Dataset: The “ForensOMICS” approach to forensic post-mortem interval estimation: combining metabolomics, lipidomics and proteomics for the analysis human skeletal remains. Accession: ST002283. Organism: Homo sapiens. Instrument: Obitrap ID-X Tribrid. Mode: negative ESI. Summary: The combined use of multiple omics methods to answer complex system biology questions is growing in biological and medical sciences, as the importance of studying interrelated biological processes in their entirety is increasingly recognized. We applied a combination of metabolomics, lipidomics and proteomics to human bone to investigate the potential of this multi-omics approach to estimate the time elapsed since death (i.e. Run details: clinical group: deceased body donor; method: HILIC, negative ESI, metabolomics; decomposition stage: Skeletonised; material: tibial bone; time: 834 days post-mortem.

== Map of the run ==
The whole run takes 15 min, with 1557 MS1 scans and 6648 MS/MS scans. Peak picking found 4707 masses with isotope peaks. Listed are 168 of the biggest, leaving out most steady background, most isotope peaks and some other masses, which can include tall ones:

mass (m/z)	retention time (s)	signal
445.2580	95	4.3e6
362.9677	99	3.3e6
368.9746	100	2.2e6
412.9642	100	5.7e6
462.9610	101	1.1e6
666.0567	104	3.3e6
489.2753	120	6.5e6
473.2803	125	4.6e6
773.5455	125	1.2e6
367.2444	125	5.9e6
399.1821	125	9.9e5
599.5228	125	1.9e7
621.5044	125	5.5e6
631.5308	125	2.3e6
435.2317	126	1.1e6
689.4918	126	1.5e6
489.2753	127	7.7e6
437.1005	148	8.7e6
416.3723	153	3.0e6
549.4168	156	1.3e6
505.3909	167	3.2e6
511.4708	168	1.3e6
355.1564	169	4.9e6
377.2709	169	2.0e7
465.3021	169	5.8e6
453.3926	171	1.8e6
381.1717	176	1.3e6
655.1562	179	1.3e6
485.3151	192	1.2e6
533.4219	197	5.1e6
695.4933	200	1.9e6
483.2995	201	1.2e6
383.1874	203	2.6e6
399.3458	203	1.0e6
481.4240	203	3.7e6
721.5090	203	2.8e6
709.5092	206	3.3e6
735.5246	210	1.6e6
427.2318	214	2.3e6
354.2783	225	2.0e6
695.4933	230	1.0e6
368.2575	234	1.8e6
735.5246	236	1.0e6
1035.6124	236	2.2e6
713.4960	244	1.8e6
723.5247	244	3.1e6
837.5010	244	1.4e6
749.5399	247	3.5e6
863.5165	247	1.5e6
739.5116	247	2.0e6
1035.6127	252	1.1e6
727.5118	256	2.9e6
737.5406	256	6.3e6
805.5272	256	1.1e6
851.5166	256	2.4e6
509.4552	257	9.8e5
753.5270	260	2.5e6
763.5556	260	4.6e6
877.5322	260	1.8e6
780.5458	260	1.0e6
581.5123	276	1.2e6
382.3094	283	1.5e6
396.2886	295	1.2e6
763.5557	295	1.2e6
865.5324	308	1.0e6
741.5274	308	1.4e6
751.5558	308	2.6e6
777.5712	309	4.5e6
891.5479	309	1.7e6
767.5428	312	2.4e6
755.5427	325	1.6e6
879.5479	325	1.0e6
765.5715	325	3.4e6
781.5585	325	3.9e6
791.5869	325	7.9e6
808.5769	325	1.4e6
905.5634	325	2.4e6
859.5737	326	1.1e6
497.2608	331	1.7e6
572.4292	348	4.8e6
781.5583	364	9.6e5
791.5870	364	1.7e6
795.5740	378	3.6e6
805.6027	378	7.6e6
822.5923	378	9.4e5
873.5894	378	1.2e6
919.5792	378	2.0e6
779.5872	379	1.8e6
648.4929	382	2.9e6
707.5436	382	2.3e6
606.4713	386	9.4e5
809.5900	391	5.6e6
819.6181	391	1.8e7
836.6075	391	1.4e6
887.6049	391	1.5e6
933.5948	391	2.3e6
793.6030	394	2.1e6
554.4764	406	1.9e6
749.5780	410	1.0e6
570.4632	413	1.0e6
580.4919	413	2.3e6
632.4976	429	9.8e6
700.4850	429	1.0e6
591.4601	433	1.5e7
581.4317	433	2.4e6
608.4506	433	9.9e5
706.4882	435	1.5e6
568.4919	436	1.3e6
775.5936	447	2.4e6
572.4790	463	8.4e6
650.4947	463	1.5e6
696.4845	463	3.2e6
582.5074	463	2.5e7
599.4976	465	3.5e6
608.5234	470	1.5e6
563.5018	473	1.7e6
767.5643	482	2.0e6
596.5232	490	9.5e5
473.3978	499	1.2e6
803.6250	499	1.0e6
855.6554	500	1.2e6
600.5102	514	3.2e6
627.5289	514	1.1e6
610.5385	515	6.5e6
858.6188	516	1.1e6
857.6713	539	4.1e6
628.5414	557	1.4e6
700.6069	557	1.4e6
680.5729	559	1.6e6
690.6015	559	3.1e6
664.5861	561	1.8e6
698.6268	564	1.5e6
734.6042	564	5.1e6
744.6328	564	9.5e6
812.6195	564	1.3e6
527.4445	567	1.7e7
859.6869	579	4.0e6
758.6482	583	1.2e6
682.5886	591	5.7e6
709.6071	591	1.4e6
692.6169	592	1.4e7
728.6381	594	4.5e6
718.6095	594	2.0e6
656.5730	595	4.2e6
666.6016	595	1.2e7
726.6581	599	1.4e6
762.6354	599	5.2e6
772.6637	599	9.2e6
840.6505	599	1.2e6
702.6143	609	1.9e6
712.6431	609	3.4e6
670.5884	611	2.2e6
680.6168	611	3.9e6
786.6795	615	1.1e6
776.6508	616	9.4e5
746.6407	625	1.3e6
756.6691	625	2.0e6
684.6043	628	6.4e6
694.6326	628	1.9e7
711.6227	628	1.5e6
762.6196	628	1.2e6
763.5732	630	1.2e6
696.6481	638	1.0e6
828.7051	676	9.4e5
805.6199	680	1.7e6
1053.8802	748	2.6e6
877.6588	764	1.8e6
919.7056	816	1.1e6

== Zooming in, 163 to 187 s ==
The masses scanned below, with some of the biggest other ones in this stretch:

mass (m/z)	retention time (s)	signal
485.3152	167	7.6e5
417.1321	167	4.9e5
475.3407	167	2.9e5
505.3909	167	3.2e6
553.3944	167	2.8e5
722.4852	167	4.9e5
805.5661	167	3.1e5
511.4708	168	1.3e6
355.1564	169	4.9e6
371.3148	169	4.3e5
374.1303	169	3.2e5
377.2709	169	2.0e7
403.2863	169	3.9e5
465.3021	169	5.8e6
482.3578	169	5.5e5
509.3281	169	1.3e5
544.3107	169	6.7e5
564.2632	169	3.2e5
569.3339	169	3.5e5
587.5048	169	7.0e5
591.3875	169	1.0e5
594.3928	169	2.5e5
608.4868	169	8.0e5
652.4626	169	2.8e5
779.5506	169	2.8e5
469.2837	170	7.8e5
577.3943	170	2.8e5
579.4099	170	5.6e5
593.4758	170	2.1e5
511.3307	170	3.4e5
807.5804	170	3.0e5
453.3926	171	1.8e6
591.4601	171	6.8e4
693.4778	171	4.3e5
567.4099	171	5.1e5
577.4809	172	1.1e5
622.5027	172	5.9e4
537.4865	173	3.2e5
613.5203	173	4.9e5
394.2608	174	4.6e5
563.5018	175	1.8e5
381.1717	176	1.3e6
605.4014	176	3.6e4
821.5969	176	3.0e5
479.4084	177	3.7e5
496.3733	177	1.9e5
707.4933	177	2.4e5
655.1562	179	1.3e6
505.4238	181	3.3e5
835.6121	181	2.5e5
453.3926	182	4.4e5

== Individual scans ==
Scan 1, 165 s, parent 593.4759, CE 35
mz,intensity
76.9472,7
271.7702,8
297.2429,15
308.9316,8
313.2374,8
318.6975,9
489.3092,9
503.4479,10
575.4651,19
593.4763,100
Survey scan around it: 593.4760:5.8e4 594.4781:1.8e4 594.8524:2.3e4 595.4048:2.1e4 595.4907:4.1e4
Precursor loses H2O to 575.4651. Best ion formula, uncertain: C36H65O6-.
Chance of each structure for C36H66O6 [M-H]-: 0.09 O=C(O)CCCCCCCC=CCCCCCCCCOC(=O)CCCCCCCC1OC1CCCCCCCCO; 0.91 other

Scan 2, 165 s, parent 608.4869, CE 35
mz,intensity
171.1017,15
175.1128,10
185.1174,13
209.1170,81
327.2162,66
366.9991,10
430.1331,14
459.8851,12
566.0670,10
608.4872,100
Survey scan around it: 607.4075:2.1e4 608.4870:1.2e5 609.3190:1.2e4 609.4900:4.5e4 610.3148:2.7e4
Ranked ion formulas (unconfirmed): C36H66NO6-, score 0.69. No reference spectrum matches.

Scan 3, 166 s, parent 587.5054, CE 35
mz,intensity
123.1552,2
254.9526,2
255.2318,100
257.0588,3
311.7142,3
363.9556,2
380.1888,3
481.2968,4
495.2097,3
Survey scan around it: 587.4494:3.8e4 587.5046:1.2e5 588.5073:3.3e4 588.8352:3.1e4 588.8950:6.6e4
Best ion formula, uncertain: C38H67O4-. A better scan would help confirm this.
Chance of each structure for C38H68O4 [M-H]-: 0.18 9-hexadecanoyloxydocosa-10,13,16-trienoic acid, CCCCCC=CCC=CCC=CC(CCCCCCCC(=O)O)OC(=O)CCCCCCCCCCCCCCC; 0.82 other

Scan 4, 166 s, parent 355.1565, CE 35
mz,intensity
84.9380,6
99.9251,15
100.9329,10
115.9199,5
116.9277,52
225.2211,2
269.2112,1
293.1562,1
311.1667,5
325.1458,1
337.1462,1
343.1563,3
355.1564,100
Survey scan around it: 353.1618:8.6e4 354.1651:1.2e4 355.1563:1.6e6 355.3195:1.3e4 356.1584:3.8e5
Probably not a sample metabolite as such: iron adduct ion, FeC17H31O4-.

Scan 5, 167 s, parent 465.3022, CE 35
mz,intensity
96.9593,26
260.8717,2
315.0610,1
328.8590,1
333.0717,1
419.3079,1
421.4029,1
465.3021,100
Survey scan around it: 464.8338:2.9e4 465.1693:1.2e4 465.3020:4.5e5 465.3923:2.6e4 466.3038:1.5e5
[M-H]- of C27H46O4S; a weak lead is cholesterol sulfate, CC(C)CCCC(C)C1CCC2C3CC=C4CC(OS(=O)(=O)O)CCC4(C)C3CCC12C or something close to it. Class: Steroids and steroid derivatives.
Chance of each structure for C27H46O4S [M-H]-: 0.47 cholesterol sulfate, CC(C)CCCC(C)C1CCC2C3CC=C4CC(OS(=O)(=O)O)CCC4(C)C3CCC12C; 0.06 CC(CCC(C)(C)C)C1CCC2C3CC=C4CC(OS(=O)(=O)O)CCC4(C)C3CCC12C; 0.04 CC(C)CCCC(C)C1CC2C3CC=C4CC(OS(=O)(=O)O)CCC4(C)C3CCC2(C)C1; 0.43 other

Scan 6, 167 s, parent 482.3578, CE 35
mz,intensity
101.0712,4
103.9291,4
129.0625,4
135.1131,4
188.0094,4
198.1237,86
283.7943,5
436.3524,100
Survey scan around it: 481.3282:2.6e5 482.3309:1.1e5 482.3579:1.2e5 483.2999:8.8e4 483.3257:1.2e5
Precursor loses CH2O2 to 436.3524. Best ion formula, uncertain: C26H48N3O5-. The spectrum may be mixed.

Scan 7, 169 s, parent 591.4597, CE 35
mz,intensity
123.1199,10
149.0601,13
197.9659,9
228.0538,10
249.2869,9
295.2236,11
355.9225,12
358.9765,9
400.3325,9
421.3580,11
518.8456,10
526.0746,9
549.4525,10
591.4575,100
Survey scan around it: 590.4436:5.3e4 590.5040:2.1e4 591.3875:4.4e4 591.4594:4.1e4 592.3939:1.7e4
Ion formula C36H63O6-; adduct and structure open. A better scan would help confirm this. The spectrum may be mixed.

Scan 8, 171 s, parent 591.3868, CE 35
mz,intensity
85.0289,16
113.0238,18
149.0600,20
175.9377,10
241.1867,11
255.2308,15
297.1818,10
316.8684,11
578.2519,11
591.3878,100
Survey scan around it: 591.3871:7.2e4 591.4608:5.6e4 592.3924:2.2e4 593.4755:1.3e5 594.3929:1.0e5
Likely formula C34H56O8 ([M-H]-, ion C34H55O8-). A better scan would help confirm this.

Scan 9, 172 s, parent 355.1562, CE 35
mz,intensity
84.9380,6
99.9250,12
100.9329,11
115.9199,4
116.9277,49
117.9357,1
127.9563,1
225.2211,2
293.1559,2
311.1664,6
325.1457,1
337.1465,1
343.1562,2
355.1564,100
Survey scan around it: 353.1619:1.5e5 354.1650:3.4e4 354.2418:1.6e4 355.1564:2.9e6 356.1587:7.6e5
Probably not a sample metabolite as such: iron adduct ion, FeC17H31O4-.

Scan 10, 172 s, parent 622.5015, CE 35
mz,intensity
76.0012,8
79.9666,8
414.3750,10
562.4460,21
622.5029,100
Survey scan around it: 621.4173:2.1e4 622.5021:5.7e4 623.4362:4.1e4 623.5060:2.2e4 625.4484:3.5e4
Best ion formula, uncertain: C37H68NO6-. A better scan would help confirm this.

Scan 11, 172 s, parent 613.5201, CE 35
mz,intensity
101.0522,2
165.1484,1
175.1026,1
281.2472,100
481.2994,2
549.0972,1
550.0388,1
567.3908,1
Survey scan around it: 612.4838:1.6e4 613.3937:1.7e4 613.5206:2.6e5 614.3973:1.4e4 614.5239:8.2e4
Best ion formula, uncertain: C40H69O4-.

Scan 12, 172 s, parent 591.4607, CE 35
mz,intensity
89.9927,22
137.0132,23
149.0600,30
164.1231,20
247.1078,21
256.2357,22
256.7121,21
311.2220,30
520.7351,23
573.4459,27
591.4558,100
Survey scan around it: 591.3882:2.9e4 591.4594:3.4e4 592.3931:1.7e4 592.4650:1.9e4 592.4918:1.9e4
Precursor loses H2O to 573.4459. Best ion formula, uncertain: C36H63O6-. A better scan would help confirm this.

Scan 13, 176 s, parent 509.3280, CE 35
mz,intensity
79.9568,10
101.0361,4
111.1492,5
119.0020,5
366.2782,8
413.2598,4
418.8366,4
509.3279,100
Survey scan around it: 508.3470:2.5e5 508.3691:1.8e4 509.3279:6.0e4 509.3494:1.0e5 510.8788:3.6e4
Ion formula C29H49O5S-; adduct and structure open. A better scan would help confirm this. The spectrum may be mixed.

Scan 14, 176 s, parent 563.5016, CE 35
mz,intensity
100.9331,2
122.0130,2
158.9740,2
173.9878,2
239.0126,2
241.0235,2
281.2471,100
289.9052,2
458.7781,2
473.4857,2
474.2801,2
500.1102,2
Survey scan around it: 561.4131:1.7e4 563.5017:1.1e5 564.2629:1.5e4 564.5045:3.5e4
Ion formula C36H67O4-; adduct and structure open. A better scan would help confirm this.

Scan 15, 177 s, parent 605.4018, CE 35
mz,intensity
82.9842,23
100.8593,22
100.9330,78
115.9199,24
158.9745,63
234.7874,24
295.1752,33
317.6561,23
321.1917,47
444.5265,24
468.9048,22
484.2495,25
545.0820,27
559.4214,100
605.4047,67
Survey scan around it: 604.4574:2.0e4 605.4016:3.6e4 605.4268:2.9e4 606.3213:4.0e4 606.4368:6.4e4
Best ion formula, uncertain: C35H57O8-. A better scan would help confirm this. Some main peaks are unassigned, so the spectrum may be mixed. The spectrum may be mixed.

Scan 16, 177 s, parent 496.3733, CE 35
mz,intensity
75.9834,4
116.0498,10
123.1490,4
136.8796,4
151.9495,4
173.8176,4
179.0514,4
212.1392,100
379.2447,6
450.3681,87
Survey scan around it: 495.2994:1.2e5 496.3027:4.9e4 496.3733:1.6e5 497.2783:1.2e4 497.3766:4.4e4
Precursor loses CH2O2 to 450.3681. Ranked ion formulas (unconfirmed): C27H50N3O5-, score 0.52; C25H55NO6P-, score 0.19. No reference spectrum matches.

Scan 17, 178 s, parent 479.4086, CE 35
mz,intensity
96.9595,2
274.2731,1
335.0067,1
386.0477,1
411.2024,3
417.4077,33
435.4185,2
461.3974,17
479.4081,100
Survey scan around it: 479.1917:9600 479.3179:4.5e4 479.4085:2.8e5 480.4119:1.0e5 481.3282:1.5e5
Precursor loses H2O to 461.3974. Likely formula C30H56O4 ([M-H]-, ion C30H55O4-). Class: Fatty Acyls.

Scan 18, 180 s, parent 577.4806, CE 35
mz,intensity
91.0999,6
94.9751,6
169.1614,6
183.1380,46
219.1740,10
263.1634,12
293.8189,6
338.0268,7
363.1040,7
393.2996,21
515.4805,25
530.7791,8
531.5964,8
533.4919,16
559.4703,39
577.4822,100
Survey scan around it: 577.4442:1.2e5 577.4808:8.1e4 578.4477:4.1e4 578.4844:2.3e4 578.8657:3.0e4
Precursor loses H2O to 559.4703, CO2 to 533.4919. Likely formula C36H66O5 ([M-H]-, ion C36H65O5-). The spectrum may be mixed.

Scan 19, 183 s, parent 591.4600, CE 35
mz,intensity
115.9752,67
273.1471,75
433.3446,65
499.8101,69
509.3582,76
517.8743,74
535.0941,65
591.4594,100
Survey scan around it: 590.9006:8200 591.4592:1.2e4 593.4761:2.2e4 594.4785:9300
Best ion formula, uncertain: C36H63O6-. A better scan would help confirm this.

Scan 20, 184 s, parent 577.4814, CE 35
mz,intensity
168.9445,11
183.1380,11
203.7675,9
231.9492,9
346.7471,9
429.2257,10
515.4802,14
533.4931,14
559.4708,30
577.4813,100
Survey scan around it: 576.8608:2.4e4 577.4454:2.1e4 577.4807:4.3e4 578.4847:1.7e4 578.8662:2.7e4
Precursor loses H2O to 559.4708, CO2 to 533.4931. Best ion formula, uncertain: C36H65O5-. The spectrum may be mixed.
Chance of each structure for C36H66O5 [M-H]-: 0.10 CCCCCCCCC=CCCCCCCC(C(=O)O)C(CCCCCCC=CCC(O)CCCCCC)C(=O)O; 0.90 other

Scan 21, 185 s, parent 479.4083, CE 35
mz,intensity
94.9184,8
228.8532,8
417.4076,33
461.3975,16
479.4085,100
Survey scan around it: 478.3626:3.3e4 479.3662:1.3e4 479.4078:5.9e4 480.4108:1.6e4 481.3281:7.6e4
Precursor loses H2O to 461.3975. Best ion formula, uncertain: C30H55O4-. A better scan would help confirm this.

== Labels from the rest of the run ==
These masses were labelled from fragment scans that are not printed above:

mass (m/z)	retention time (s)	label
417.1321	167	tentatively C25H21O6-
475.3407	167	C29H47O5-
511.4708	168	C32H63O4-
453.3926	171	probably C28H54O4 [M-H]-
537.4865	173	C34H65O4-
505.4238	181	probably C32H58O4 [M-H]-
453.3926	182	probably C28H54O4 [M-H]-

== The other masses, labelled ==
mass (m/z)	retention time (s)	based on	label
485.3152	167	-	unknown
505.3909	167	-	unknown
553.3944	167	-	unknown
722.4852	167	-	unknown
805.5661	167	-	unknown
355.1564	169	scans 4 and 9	probably an iron adduct ion
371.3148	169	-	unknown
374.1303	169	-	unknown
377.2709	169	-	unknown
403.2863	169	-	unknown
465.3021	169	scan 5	tentatively cholesterol sulfate or an isomer, C27H46O4S [M-H]-
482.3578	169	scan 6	tentatively C26H48N3O5- (the spectrum may be mixed)
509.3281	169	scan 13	probably C29H49O5S- (the spectrum may be mixed)
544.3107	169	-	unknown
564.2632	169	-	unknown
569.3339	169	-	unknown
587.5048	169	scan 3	tentatively C38H67O4-
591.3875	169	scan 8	probably C34H56O8 [M-H]-
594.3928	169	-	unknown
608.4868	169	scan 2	unknown
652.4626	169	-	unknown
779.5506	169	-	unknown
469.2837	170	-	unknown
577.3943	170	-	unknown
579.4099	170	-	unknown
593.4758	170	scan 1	tentatively C36H65O6-
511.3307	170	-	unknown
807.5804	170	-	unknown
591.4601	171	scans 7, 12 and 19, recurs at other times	probably C36H63O6- (the spectrum may be mixed) (perhaps background, or a peak's tail)
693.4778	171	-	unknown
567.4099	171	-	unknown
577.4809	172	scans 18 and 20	probably C36H66O5 [M-H]- (the spectrum may be mixed)
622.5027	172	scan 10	tentatively C37H68NO6-
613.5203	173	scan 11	tentatively C40H69O4-
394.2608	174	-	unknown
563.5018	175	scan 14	probably C36H67O4-
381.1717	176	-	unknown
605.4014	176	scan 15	tentatively C35H57O8- (the spectrum may be mixed)
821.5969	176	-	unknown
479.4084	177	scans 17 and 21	probably C30H56O4 [M-H]-
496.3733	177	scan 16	unknown
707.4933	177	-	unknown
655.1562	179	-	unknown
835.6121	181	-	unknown